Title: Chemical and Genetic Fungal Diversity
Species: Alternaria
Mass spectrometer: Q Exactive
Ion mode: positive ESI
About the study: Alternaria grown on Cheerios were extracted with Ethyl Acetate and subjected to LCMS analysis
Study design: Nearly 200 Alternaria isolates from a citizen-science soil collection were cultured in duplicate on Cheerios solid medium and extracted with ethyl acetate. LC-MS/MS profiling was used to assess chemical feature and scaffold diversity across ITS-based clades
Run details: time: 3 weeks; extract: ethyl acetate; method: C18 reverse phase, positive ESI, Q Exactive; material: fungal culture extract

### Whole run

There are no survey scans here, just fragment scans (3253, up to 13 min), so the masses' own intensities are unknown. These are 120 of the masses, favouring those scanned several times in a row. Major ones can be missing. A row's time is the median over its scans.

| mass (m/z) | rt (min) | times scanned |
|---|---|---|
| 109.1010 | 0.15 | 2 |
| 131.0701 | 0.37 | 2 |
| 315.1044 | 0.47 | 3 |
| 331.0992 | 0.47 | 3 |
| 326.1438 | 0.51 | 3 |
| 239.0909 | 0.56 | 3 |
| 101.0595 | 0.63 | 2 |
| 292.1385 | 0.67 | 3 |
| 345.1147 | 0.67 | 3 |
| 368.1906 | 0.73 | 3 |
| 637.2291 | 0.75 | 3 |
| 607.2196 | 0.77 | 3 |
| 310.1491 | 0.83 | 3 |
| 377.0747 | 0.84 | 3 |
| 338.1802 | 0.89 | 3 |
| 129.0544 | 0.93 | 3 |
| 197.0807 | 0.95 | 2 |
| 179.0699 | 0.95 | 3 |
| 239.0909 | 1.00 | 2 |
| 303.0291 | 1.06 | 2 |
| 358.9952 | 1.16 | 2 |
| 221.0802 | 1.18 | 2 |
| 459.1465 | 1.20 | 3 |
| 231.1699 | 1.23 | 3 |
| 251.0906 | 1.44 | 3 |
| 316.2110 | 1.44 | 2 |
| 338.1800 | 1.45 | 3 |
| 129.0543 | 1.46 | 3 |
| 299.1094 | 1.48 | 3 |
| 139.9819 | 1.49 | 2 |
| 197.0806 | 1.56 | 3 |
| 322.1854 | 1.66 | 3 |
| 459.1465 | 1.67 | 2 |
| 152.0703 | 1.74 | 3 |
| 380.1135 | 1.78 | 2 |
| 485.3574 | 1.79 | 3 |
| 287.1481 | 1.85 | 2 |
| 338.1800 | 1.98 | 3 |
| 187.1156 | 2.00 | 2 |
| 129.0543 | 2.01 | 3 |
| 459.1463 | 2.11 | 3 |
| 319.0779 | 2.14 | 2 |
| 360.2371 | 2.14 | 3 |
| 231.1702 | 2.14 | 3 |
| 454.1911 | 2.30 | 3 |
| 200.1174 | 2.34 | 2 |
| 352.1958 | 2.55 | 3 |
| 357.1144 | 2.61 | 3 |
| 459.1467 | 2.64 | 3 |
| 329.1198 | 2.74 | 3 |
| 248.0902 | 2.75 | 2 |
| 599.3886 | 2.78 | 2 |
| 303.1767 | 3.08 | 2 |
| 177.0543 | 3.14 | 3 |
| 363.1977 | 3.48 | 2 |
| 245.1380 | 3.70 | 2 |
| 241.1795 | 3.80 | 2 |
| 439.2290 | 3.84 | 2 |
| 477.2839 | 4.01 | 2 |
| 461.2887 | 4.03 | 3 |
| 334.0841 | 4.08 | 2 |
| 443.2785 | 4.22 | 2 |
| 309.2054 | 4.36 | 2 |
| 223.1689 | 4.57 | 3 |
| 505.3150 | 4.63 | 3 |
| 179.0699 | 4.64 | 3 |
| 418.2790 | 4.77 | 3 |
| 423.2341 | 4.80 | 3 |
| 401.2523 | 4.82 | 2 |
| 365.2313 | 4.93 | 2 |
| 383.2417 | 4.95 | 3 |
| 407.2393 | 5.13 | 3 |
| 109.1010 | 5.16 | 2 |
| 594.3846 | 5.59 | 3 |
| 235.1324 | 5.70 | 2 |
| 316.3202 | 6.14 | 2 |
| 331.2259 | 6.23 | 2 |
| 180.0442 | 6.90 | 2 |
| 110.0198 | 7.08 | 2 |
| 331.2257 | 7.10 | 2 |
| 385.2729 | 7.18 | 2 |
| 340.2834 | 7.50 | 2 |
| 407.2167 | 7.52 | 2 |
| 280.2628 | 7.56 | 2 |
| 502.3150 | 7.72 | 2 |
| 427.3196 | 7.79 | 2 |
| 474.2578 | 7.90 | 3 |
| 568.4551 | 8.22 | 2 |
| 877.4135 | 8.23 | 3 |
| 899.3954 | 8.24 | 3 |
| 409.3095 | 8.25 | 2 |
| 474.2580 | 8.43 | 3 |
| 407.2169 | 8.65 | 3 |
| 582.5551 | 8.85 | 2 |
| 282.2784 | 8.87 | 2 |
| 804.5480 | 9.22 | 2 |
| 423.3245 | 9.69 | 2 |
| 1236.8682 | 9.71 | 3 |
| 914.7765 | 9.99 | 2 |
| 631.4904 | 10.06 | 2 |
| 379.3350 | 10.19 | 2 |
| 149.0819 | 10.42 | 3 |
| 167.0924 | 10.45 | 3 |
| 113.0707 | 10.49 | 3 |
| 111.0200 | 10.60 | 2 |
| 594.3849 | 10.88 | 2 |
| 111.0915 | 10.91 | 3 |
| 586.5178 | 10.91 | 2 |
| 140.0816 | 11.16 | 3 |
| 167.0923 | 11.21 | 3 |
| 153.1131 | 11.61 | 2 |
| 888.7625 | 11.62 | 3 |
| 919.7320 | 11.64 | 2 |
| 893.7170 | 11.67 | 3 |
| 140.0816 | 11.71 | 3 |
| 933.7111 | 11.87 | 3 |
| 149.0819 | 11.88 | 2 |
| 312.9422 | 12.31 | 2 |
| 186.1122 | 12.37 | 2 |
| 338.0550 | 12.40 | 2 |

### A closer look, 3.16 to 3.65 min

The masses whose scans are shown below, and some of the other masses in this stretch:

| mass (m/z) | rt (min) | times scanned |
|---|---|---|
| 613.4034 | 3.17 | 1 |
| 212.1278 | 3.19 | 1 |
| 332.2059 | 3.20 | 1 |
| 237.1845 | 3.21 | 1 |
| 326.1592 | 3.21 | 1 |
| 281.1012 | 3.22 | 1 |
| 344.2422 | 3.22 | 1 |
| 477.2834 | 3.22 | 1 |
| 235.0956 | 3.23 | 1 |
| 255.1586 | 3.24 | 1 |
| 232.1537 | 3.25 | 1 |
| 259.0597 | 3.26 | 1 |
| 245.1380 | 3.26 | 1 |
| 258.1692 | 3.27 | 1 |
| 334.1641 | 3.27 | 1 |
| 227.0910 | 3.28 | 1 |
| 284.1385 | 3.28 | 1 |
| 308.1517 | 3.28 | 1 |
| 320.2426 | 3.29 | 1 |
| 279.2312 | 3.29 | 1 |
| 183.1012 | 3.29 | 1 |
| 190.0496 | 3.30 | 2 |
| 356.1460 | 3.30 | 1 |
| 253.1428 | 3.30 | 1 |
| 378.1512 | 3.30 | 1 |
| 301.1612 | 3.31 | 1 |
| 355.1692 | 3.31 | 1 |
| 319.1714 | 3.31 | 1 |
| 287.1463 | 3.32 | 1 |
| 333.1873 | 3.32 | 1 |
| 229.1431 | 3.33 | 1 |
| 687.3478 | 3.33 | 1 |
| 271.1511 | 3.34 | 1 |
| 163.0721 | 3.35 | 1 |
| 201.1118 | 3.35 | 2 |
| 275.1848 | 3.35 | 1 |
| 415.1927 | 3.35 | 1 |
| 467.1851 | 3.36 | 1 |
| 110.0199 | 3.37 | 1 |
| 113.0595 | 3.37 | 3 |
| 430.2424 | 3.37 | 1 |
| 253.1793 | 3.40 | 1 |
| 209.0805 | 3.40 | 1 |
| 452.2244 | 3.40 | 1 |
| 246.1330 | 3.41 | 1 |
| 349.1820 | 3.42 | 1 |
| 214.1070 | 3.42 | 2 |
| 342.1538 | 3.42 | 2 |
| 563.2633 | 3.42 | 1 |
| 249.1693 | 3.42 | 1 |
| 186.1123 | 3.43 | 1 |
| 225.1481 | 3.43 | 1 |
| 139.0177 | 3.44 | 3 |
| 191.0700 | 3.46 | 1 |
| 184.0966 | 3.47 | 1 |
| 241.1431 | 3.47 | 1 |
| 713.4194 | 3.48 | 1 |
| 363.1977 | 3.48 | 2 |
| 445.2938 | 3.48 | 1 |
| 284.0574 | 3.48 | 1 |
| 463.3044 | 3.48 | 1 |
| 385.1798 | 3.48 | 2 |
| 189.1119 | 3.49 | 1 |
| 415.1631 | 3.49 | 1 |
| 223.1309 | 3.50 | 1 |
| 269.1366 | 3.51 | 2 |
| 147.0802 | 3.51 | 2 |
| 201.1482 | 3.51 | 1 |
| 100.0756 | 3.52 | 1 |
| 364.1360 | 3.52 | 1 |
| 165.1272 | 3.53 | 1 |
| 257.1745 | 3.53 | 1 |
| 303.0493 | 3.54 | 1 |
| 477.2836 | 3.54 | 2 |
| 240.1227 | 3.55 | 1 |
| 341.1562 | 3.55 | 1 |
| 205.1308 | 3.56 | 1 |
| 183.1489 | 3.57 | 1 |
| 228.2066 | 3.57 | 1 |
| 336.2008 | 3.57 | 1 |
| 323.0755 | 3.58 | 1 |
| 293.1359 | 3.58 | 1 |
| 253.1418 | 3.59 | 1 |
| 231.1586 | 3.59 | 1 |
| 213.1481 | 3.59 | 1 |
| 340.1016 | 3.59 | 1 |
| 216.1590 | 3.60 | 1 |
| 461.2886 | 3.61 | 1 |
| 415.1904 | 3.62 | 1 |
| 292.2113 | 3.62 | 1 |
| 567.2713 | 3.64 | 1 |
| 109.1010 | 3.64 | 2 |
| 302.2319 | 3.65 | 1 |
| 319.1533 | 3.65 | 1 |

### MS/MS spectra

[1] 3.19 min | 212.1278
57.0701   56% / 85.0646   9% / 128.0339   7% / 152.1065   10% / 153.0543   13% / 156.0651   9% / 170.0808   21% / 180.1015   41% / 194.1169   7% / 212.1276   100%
Composition C11H18NO3+; not identified further.
Assigned peaks:
212.1276 precursor
194.1169 C11H16NO2+ loss of H2O
180.1015 C10H14NO2+ loss of CH4O
170.0808 C8H12NO3+ loss of C3H6
156.0651 C7H10NO3+ loss of C4H8
153.0543 C8H9O3+ loss of C3H9N
152.1065 C9H14NO+ loss of C2H4O2
128.0339 C5H6NO3+ loss of C6H12
85.0646 C5H9O+
57.0701 C4H9+

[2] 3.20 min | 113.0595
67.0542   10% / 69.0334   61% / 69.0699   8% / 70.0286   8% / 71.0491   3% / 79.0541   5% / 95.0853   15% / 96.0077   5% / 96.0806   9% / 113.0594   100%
Composition C6H9O2+; not identified further. Possibly formed in the source.
Assigned peaks:
113.0594 precursor
71.0491 C4H7O+ loss of C2H2O
69.0699 C5H9+ loss of CO2
69.0334 C4H5O+ loss of C2H4O
67.0542 C5H7+ loss of CH2O2

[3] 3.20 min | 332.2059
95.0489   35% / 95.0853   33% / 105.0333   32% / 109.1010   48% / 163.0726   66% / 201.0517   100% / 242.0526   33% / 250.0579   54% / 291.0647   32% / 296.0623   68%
Ion formula probably C16H30NO6+. A better scan would help confirm this.

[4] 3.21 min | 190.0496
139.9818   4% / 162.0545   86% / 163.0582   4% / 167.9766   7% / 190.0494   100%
[M+H]+ of C10H7NO3, probably Kynurenic acid, O=C(O)c1cc(=O)c2ccccc2[nH]1. Class: Quinolines and derivatives.
Assigned peaks:
190.0494 precursor
162.0545 C9H8NO2+ loss of CO
Chance of each structure for C10H7NO3 [M+H]+:
77% Kynurenic acid, O=C(O)c1cc(=O)c2ccccc2[nH]1
23% other

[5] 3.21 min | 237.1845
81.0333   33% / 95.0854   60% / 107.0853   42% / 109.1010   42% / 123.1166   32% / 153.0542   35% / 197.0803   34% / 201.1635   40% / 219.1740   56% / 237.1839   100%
Composition C15H25O2+; not identified further.
Assigned peaks:
237.1839 precursor
219.1740 C15H23O+ loss of H2O
201.1635 C15H21+ loss of 2 H2O
123.1166 C9H15+
109.1010 C8H13+
107.0853 C8H11+
95.0854 C7H11+
81.0333 C5H5O+

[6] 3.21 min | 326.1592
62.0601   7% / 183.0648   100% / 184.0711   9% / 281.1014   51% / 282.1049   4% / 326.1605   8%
Composition C16H24NO6+; not identified further.
Assigned peaks:
326.1605 precursor
281.1014 C14H17O6+ loss of C2H7N
183.0648 C9H11O4+
62.0601 C2H8NO+

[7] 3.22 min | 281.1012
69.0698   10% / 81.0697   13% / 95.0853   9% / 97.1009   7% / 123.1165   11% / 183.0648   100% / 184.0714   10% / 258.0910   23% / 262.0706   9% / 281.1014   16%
Likely formula C14H16O6 ([M+H]+, ion C14H17O6+).
Assigned peaks:
281.1014 precursor
183.0648 C9H11O4+ loss of C5H6O2
97.1009 C7H13+
95.0853 C7H11+
81.0697 C6H9+
69.0698 C5H9+

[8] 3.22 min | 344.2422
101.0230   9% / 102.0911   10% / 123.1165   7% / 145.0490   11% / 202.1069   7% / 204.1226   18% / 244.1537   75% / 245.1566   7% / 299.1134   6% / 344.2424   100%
Likely formula C18H33NO5 ([M+H]+, ion C18H34NO5+). Class: Fatty Acyls.
Assigned peaks:
344.2424 precursor
244.1537 C12H22NO4+
204.1226 C9H18NO4+
202.1069 C9H16NO4+
145.0490 C6H9O4+
123.1165 C9H15+
102.0911 C5H12NO+
101.0230 C4H5O3+
Chance of each structure for C18H33NO5 [M+H]+:
8% CC(C)OC(=O)CCC(=O)OCCN1C(C)(C)CC(O)CC1(C)C (in silico)
6% COC(C)C(=O)CCC(=O)OCCN1C(C)(C)CC(O)CC1(C)C
4% CCCOC(=O)CCC(=O)OCCN1C(C)(C)CC(O)CC1(C)C (in silico)
82% other

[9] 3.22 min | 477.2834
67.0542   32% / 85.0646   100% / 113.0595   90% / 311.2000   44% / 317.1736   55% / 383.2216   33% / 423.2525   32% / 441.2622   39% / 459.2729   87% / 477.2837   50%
Likely formula C27H40O7 ([M+H]+, ion C27H41O7+).
Assigned peaks:
477.2837 precursor
459.2729 C27H39O6+ loss of H2O
441.2622 C27H37O5+ loss of 2 H2O
423.2525 C27H35O4+ loss of 3 H2O
383.2216 C24H31O4+
317.1736 C19H25O4+
311.2000 C21H27O2+
113.0595 C6H9O2+
85.0646 C5H9O+
67.0542 C5H7+

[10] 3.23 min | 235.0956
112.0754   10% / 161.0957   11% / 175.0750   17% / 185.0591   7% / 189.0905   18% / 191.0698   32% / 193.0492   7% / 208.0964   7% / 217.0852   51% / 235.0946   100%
Likely formula C13H14O4 ([M+H]+, ion C13H15O4+).
Assigned peaks:
235.0946 precursor
217.0852 C13H13O3+ loss of H2O
193.0492 C10H9O4+ loss of C3H6
191.0698 C11H11O3+ loss of C2H4O
189.0905 C12H13O2+ loss of CH2O2
185.0591 C12H9O2+
175.0750 C11H11O2+ loss of C2H4O2
161.0957 C11H13O+ loss of C2H2O3

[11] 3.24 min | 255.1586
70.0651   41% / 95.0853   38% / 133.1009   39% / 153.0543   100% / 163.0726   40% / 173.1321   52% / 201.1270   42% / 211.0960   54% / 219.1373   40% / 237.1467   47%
Neutral losses: 2 H2O to 219.1373, 3 H2O to 201.1270. Low-mass fragments fit 153.0543 C8H9O3+, 133.1009 C10H13+, 95.0853 C7H11+, 70.0651 C4H8N+. Possible markers: 70.0651 (proline immonium).

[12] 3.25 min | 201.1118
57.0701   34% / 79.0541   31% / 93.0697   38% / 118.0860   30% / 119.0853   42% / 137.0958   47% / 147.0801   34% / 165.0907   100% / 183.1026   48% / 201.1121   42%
Likely formula C10H16O4 ([M+H]+, ion C10H17O4+).
Assigned peaks:
201.1121 precursor
165.0907 C10H13O2+ loss of 2 H2O
147.0801 C10H11O+ loss of 3 H2O
137.0958 C9H13O+ loss of CH2O2 + H2O
119.0853 C9H11+
93.0697 C7H9+
79.0541 C6H7+
57.0701 C4H9+

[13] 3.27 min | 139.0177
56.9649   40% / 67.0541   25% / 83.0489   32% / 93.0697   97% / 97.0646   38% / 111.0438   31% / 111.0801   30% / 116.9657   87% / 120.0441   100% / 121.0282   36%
Unknown.

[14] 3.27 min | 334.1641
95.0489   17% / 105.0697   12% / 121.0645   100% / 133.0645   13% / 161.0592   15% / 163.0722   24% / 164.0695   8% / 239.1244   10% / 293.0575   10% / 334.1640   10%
Composition C18H24NO5+; not identified further.
Assigned peaks:
334.1640 precursor
164.0695 C9H10NO2+
161.0592 C10H9O2+
133.0645 C9H9O+
121.0645 C8H9O+
105.0697 C8H9+
95.0489 C6H7O+

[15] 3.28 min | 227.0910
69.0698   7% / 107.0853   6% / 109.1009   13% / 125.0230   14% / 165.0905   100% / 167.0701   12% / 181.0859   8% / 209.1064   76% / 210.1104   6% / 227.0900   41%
Likely formula C11H14O5 ([M+H]+, ion C11H15O5+).
Assigned peaks:
227.0900 precursor
181.0859 C10H13O3+ loss of CH2O2
167.0701 C9H11O3+ loss of C2H4O2
165.0905 C10H13O2+ loss of CH2O3
125.0230 C6H5O3+
109.1009 C8H13+
107.0853 C8H11+
69.0698 C5H9+

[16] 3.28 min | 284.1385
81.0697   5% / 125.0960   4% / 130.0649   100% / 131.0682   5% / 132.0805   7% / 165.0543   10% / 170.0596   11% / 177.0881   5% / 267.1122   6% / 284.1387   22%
Level 3: C16H17N3O2 | [M+H]+ | cyclo(L-Trp-L-Pro) or isomer | O=C1NC(Cc2c[nH]c3ccccc23)C(=O)N2CCCC12. Class: Organic acids and derivatives > Carboxylic acids and derivatives.
Assigned peaks:
284.1387 precursor
170.0596 C11H8NO+
132.0805 C9H10N+
130.0649 C9H8N+

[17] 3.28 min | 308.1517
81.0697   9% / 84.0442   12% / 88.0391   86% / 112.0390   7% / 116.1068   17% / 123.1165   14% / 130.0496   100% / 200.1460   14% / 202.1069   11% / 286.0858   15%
Tentative formulas, best first: C13H26NO5S+, score 0.80. If right, neutral C13H25NO5S, [M+H]+. Under C13H26NO5S+: assigned product ions: 202.1069 C9H16NO4+, 200.1460 C11H22NS+, 130.0496 C5H8NO3+, 123.1165 C9H15+, 116.1068 C6H14NO+, 112.0390 C5H6NO2+, 88.0391 C3H6NO2+, 84.0442 C4H6NO+, 81.0697 C6H9+.

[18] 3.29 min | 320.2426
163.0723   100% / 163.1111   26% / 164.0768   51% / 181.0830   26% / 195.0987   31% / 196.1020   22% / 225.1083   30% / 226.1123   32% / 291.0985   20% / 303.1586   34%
No annotation.

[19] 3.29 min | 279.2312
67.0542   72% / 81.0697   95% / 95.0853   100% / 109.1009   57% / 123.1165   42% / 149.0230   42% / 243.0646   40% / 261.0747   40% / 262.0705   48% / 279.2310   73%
Composition C18H31O2+; not identified further.
Assigned peaks:
279.2310 precursor
123.1165 C9H15+
109.1009 C8H13+
95.0853 C7H11+
81.0697 C6H9+
67.0542 C5H7+

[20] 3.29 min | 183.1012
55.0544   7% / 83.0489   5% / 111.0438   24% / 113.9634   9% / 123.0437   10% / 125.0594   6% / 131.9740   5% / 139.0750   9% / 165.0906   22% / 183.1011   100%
Composition C10H15O3+; not identified further.
Assigned peaks:
183.1011 precursor
165.0906 C10H13O2+ loss of H2O
139.0750 C8H11O2+ loss of C2H4O
125.0594 C7H9O2+ loss of C3H6O
123.0437 C7H7O2+ loss of C3H8O
111.0438 C6H7O2+ loss of C4H8O
83.0489 C5H7O+
55.0544 C4H7+

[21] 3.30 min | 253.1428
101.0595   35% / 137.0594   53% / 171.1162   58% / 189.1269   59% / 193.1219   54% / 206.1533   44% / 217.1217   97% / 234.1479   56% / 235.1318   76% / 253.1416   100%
Composition C14H21O4+; not identified further.
Assigned peaks:
253.1416 precursor
235.1318 C14H19O3+ loss of H2O
217.1217 C14H17O2+ loss of 2 H2O
193.1219 C12H17O2+ loss of C2H4O2
189.1269 C13H17O+ loss of CH2O2 + H2O
171.1162 C13H15+
137.0594 C8H9O2+
101.0595 C5H9O2+

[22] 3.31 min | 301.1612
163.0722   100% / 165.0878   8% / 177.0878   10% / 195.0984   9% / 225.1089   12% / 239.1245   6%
Likely formula C11H20N6O4 ([M+H]+, ion C11H21N6O4+).
Assigned peaks:
239.1245 C9H15N6O2+ loss of C2H6O2
225.1089 C8H13N6O2+ loss of C3H8O2
195.0984 C7H11N6O+
165.0878 C6H9N6+
163.0722 C6H7N6+
Chance of each structure:
18% COCNc1nc(N(CO)COC)nc(N(CO)COC)n1 as [M+H-H2O]+
7% COCNc1nc(NC(C)=O)nc(N(COC)COC)n1 as [M+H]+
6% COCN(CO)c1nc(NCO)nc(N(COC)COC)n1 as [M+H-H2O]+
4% COCNc1nc(N(C)COC)nc(N(C=O)COC)n1 as [M+H]+
65% other

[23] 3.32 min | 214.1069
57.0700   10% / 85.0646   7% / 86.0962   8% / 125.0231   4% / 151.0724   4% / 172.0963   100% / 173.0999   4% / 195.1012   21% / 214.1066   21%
Composition C10H16NO4+; not identified further.
Assigned peaks:
214.1066 precursor
172.0963 C8H14NO3+ loss of C2H2O
125.0231 C6H5O3+ loss of C4H11NO
86.0962 C5H12N+
85.0646 C5H9O+
57.0700 C4H9+

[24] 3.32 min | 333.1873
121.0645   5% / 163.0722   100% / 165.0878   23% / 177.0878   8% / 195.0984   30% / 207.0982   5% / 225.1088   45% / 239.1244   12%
Likely formula C12H24N6O5 ([M+H]+, ion C12H25N6O5+).
Assigned peaks:
239.1244 C9H15N6O2+
177.0878 C7H9N6+
165.0878 C6H9N6+
163.0722 C6H7N6+
121.0645 C8H9O+
Chance of each structure for C12H24N6O5 [M+H]+:
47% COCN(COC)c1nc(NCO)nc(N(COC)COC)n1
30% COCNc1nc(N(CO)COC)nc(N(COC)COC)n1
23% other

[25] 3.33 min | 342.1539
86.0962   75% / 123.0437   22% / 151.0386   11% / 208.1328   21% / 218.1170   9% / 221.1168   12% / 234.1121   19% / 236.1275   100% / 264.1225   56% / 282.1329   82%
Composition C16H24NO7+; not identified further.
Assigned peaks:
282.1329 C14H20NO5+ loss of C2H4O2
264.1225 C14H18NO4+ loss of C2H6O3
236.1275 C13H18NO3+
234.1121 C13H16NO3+
221.1168 C13H17O3+
218.1170 C13H16NO2+
208.1328 C12H18NO2+
151.0386 C8H7O3+
123.0437 C7H7O2+
86.0962 C5H12N+

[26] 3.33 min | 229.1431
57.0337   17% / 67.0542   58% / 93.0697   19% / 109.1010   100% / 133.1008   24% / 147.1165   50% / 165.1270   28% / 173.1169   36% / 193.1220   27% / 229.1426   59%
Likely formula C12H20O4 ([M+H]+, ion C12H21O4+).
Assigned peaks:
229.1426 precursor
193.1220 C12H17O2+ loss of 2 H2O
173.1169 C9H17O3+ loss of C3H4O
165.1270 C11H17O+ loss of CH2O2 + H2O
147.1165 C11H15+
133.1008 C10H13+
109.1010 C8H13+
93.0697 C7H9+
67.0542 C5H7+
57.0337 C3H5O+

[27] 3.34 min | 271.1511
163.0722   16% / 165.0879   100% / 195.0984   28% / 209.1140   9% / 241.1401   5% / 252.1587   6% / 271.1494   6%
Composition C12H24NaO5+; not identified further. This ion alone may not settle the call.
Assigned peaks:
271.1494 precursor
241.1401 C11H22NaO4+ loss of CH2O
209.1140 C10H18NaO3+ loss of C2H6O2
195.0984 C9H16NaO3+ loss of C3H8O2
165.0879 C8H14NaO2+

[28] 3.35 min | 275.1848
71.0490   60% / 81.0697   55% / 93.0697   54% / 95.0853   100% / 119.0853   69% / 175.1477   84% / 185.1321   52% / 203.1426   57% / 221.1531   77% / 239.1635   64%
Likely formula C14H26O5 ([M+H]+, ion C14H27O5+).
Assigned peaks:
239.1635 C14H23O3+ loss of 2 H2O
221.1531 C14H21O2+ loss of 3 H2O
203.1426 C14H19O+
185.1321 C14H17+
175.1477 C13H19+
119.0853 C9H11+
95.0853 C7H11+
93.0697 C7H9+
81.0697 C6H9+
71.0490 C4H7O+

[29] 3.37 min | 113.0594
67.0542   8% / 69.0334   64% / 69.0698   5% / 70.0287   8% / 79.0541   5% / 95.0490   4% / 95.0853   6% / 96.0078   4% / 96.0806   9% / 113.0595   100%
Tentatively (Hydroxyethyl)methacrylate, C=C(C)C(=O)OCCO (C6H10O3, [M+H-H2O]+).
Assigned peaks:
113.0595 precursor
95.0490 C6H7O+ loss of H2O
69.0698 C5H9+ loss of CO2
69.0334 C4H5O+ loss of C2H4O
67.0542 C5H7+ loss of CH2O2
Chance of each structure for C6H10O3 [M+H-H2O]+:
65% (Hydroxyethyl)methacrylate, C=C(C)C(=O)OCCO
35% other

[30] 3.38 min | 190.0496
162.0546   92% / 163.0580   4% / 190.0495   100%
Likely formula C10H7NO3 ([M+H]+, ion C10H8NO3+).
Assigned peaks:
190.0495 precursor
162.0546 C9H8NO2+ loss of CO
Chance of each structure for C10H7NO3 [M+H]+:
44% Kynurenic acid, O=C(O)c1cc(=O)c2ccccc2[nH]1
56% other

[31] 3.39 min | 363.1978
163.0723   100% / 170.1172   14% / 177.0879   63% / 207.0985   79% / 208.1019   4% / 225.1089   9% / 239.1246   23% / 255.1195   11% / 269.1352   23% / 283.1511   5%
Likely formula C13H26N6O6 ([M+H]+, ion C13H27N6O6+). Class: Organonitrogen compounds.
Assigned peaks:
283.1511 C11H19N6O3+
269.1352 C10H17N6O3+
177.0879 C7H9N6+
170.1172 C9H16NO2+
163.0723 C6H7N6+
Chance of each structure for C13H26N6O6 [M+H]+:
46% COCN(CO)c1nc(N(CO)COC)nc(N(COC)COC)n1
23% COCN(COC)c1nc(N(CO)CO)nc(N(COC)COC)n1
31% other

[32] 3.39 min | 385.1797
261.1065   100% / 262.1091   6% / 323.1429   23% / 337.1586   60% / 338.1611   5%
Comes out with scan 31, and together they fit one molecule, C13H26N6O6, as [M+H]+ there and [M+Na]+ here. So this ion is probably C13H26N6NaO6+.
Assigned peaks:
337.1586 C12H22N6NaO4+ loss of CH4O2
323.1429 C11H20N6NaO4+ loss of C2H6O2
261.1065 C8H15N5O5+•
Chance of each structure for C13H26N6O6 [M+Na]+:
32% COCN(COC)c1nc(N(CO)CO)nc(N(COC)COC)n1
12% COCN(CO)c1nc(N(CO)COC)nc(N(COC)COC)n1
56% other

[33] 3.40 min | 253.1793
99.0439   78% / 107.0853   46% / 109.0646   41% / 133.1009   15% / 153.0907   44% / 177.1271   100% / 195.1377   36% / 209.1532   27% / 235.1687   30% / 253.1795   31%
Likely formula C15H24O3 ([M+H]+, ion C15H25O3+).
Assigned peaks:
253.1795 precursor
235.1687 C15H23O2+ loss of H2O
209.1532 C13H21O2+ loss of C2H4O
195.1377 C12H19O2+ loss of C3H6O
177.1271 C12H17O+ loss of C3H8O2
153.0907 C9H13O2+
133.1009 C10H13+
109.0646 C7H9O+
107.0853 C8H11+
99.0439 C5H7O2+

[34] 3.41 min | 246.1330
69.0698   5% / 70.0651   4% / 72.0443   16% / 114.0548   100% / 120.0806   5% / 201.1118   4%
Likely formula C11H19NO5 ([M+H]+, ion C11H20NO5+). Class: Carboxylic acids and derivatives.
Assigned peaks:
201.1118 C10H17O4+ loss of CH3NO
120.0806 C8H10N+
114.0548 C5H8NO2+
72.0443 C3H6NO+
70.0651 C4H8N+
69.0698 C5H9+

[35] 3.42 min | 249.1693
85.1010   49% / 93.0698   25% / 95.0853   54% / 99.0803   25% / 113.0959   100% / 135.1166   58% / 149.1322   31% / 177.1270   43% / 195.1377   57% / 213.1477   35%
Likely formula C12H24O5 ([M+H]+, ion C12H25O5+).
Assigned peaks:
213.1477 C12H21O3+ loss of 2 H2O
195.1377 C12H19O2+ loss of 3 H2O
177.1270 C12H17O+
149.1322 C11H17+
135.1166 C10H15+
113.0959 C7H13O+
99.0803 C6H11O+
95.0853 C7H11+
93.0698 C7H9+
85.1010 C6H13+

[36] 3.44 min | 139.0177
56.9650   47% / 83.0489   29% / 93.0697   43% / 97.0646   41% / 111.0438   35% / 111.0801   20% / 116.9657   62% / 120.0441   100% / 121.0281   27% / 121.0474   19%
Unknown.

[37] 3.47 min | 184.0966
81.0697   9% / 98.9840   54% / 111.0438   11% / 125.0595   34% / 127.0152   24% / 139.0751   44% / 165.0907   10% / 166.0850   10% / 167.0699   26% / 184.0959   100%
Likely formula C9H13NO3 ([M+H]+, ion C9H14NO3+).
Assigned peaks:
184.0959 precursor
167.0699 C9H11O3+ loss of NH3
166.0850 C9H12NO2+ loss of H2O
139.0751 C8H11O2+ loss of CH3NO
125.0595 C7H9O2+ loss of C2H5NO
111.0438 C6H7O2+ loss of C3H7NO
81.0697 C6H9+
Chance of each structure for C9H13NO3 [M+H]+:
19% 3-Aipta, CC(=O)C1=C(O)C(C(C)C)NC1=O
81% other

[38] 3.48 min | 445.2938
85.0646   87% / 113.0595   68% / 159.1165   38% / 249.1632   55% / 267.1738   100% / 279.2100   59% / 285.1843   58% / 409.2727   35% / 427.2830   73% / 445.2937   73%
Composition C27H41O5+; not identified further. Class: Steroids and steroid derivatives.
Assigned peaks:
445.2937 precursor
427.2830 C27H39O4+ loss of H2O
409.2727 C27H37O3+ loss of 2 H2O
285.1843 C19H25O2+
279.2100 C21H27+
267.1738 C19H23O+
159.1165 C12H15+
113.0595 C6H9O2+
85.0646 C5H9O+

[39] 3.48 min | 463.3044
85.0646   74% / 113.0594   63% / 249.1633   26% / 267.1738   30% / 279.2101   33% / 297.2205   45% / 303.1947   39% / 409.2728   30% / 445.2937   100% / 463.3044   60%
Composition C27H43O6+; not identified further.
Assigned peaks:
463.3044 precursor
445.2937 C27H41O5+ loss of H2O
409.2728 C27H37O3+ loss of 3 H2O
303.1947 C19H27O3+
297.2205 C21H29O+
249.1633 C19H21+
113.0594 C6H9O2+
85.0646 C5H9O+

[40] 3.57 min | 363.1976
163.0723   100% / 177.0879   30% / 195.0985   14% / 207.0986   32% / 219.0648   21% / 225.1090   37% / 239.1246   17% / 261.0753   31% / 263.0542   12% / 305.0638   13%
Likely formula C13H26N6O6 ([M+H]+, ion C13H27N6O6+).

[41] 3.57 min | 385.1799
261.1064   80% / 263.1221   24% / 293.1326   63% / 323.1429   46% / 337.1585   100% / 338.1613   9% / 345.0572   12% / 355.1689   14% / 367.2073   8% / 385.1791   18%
Comes out with scan 31, and the two masses fit one molecule, C13H26N6O6, as [M+H]+ there and [M+Na]+ here. That would make the ion C13H26N6NaO6+.
Assigned peaks:
385.1791 precursor
355.1689 C12H24N6NaO5+ loss of CH2O
337.1585 C12H22N6NaO4+ loss of CH4O2
323.1429 C11H20N6NaO4+ loss of C2H6O2
293.1326 C10H18N6NaO3+ loss of C3H8O3
263.1221 C9H16N6NaO2+
261.1064 C8H15N5O5+•
Chance of each structure for C13H26N6O6 [M+Na]+:
32% COCN(COC)c1nc(N(CO)CO)nc(N(COC)COC)n1
12% COCN(CO)c1nc(N(CO)COC)nc(N(COC)COC)n1
56% other

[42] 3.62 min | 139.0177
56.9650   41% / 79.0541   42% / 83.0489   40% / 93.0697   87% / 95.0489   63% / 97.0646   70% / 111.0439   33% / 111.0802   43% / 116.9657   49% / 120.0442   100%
No confident match or formula.

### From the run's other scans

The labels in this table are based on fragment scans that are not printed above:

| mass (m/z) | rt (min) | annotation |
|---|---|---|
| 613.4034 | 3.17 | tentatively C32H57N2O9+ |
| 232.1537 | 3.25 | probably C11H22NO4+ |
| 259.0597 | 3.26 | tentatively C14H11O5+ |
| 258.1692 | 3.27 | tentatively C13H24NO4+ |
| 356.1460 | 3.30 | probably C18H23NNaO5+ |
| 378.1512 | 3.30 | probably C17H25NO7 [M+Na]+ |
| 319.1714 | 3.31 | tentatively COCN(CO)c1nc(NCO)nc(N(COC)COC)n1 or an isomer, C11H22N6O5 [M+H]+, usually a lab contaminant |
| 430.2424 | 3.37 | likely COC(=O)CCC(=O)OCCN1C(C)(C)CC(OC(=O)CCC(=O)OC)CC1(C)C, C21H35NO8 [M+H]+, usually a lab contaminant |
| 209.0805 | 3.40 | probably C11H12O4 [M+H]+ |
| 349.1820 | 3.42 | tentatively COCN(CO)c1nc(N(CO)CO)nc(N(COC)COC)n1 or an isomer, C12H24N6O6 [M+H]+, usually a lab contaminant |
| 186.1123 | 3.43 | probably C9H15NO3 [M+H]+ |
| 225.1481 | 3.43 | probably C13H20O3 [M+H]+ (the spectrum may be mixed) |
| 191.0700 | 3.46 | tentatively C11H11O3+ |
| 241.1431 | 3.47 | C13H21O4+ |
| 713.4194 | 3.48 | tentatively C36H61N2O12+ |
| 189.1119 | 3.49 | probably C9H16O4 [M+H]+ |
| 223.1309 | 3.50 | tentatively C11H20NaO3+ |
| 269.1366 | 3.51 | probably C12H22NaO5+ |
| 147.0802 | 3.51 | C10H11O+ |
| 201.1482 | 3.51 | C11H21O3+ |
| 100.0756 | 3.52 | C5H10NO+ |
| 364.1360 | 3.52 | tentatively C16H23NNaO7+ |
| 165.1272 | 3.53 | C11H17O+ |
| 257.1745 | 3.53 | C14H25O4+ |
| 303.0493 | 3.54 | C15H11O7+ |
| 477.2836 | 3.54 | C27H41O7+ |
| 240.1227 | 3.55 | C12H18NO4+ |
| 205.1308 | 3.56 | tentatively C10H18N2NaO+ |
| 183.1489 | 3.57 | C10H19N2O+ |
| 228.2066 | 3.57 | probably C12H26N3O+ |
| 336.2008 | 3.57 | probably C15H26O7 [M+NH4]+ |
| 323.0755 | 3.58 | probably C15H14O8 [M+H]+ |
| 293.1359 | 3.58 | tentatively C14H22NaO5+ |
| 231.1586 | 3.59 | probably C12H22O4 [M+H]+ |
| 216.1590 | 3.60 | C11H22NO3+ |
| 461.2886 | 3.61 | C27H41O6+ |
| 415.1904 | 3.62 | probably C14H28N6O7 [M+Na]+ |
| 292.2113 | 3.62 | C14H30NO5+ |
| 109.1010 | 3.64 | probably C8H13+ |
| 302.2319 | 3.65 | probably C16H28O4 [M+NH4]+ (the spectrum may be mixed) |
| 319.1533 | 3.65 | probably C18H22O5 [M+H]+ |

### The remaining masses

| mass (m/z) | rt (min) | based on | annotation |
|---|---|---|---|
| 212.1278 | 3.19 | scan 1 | C11H18NO3+ |
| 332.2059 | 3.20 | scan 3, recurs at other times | tentatively C16H30NO6+ (perhaps background, or a peak's tail) |
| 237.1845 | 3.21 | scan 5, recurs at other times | C15H25O2+ (perhaps background, or a peak's tail) |
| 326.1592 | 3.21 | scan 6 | C16H24NO6+ |
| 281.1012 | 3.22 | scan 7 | probably C14H16O6 [M+H]+ |
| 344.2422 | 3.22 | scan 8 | probably C18H33NO5 [M+H]+ |
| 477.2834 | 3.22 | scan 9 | probably C27H40O7 [M+H]+ |
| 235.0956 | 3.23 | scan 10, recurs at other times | probably C13H14O4 [M+H]+ (perhaps background, or a peak's tail) |
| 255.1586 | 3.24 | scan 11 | no label |
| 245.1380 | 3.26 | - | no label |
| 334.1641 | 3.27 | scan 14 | C18H24NO5+ |
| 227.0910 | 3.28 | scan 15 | probably C11H14O5 [M+H]+ |
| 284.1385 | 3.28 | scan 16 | tentatively cyclo(L-Trp-L-Pro) or an isomer, C16H17N3O2 [M+H]+ |
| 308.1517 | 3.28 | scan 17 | no label |
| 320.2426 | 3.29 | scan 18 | no label |
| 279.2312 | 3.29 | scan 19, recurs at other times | C18H31O2+ (perhaps background, or a peak's tail) |
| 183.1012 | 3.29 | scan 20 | C10H15O3+ |
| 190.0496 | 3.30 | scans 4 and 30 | likely Kynurenic acid, C10H7NO3 [M+H]+ |
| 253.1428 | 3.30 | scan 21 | C14H21O4+ |
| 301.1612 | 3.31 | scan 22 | probably C11H20N6O4 [M+H]+ |
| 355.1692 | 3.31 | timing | probably [M+Na]+ of the molecule that gives 333.1873 (C12H24N6O5) |
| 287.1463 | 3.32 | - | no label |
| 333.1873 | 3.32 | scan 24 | probably C12H24N6O5 [M+H]+ |
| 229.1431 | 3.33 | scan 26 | probably C12H20O4 [M+H]+ |
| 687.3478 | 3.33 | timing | probably [2M+Na]+ of the molecule that gives 333.1873 (C12H24N6O5) |
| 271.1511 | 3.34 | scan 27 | probably C12H24NaO5+ |
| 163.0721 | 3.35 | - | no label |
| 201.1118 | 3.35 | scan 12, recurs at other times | probably C10H16O4 [M+H]+ (perhaps background, or a peak's tail) |
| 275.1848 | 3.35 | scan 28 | probably C14H26O5 [M+H]+ |
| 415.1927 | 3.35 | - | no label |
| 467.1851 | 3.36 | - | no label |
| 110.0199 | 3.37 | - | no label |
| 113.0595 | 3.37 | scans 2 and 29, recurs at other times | tentatively (Hydroxyethyl)methacrylate, C6H10O3 [M+H-H2O]+, usually a lab contaminant (perhaps background, or a peak's tail) |
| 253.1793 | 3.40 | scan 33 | probably C15H24O3 [M+H]+ |
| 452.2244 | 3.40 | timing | probably [M+Na]+ of the molecule that gives 430.2424 (C21H35NO8), usually a lab contaminant |
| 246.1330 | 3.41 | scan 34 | probably C11H19NO5 [M+H]+ |
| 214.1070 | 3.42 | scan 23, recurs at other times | C10H16NO4+ (perhaps background, or a peak's tail) |
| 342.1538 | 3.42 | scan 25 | C16H24NO7+ |
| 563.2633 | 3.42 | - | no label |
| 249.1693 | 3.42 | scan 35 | probably C12H24O5 [M+H]+ |
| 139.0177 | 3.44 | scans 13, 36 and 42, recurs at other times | no label (perhaps background, or a peak's tail) |
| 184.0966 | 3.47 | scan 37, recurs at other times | probably C9H13NO3 [M+H]+ (perhaps background, or a peak's tail) |
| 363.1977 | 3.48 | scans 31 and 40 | probably C13H26N6O6 [M+H]+ |
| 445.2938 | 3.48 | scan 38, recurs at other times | C27H41O5+ (perhaps background, or a peak's tail) |
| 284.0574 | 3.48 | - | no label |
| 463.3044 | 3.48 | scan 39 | C27H43O6+ |
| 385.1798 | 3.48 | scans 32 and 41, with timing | probably [M+Na]+ of the molecule that gives 363.1977 (C13H26N6O6) |
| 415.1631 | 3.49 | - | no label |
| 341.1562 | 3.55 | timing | probably [M+Na]+ of the molecule that gives 336.2008 (C15H26O7) |
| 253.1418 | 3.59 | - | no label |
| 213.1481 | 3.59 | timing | probably [M+H-H2O]+ of the molecule that gives 231.1586 (C12H22O4) |
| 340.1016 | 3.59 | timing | probably [M+NH4]+ of the molecule that gives 323.0755 (C15H14O8) |
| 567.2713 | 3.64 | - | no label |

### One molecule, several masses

- At 3.32 min, 3 masses probably come from one molecule, C12H24N6O5: 333.1873 [M+H]+, 355.1692 [M+Na]+ and 687.3478 [2M+Na]+.
- At 3.37 min, 2 masses probably come from one molecule, likely COC(=O)CCC(=O)OCCN1C(C)(C)CC(OC(=O)CCC(=O)OC)CC1(C)C (C21H35NO8), usually a lab contaminant: 430.2424 [M+H]+ and 452.2244 [M+Na]+.
- At 3.48 min, 2 masses probably come from one molecule, C13H26N6O6: 363.1977 [M+H]+ and 385.1798 [M+Na]+.
- At 3.57 min, 2 masses probably come from one molecule, C15H26O7: 336.2008 [M+NH4]+ and 341.1562 [M+Na]+.
- At 3.58 min, 2 masses probably come from one molecule, C15H14O8: 323.0755 [M+H]+ and 340.1016 [M+NH4]+.
- At 3.59 min, 2 masses probably come from one molecule, C12H22O4: 231.1586 [M+H]+ and 213.1481 [M+H-H2O]+.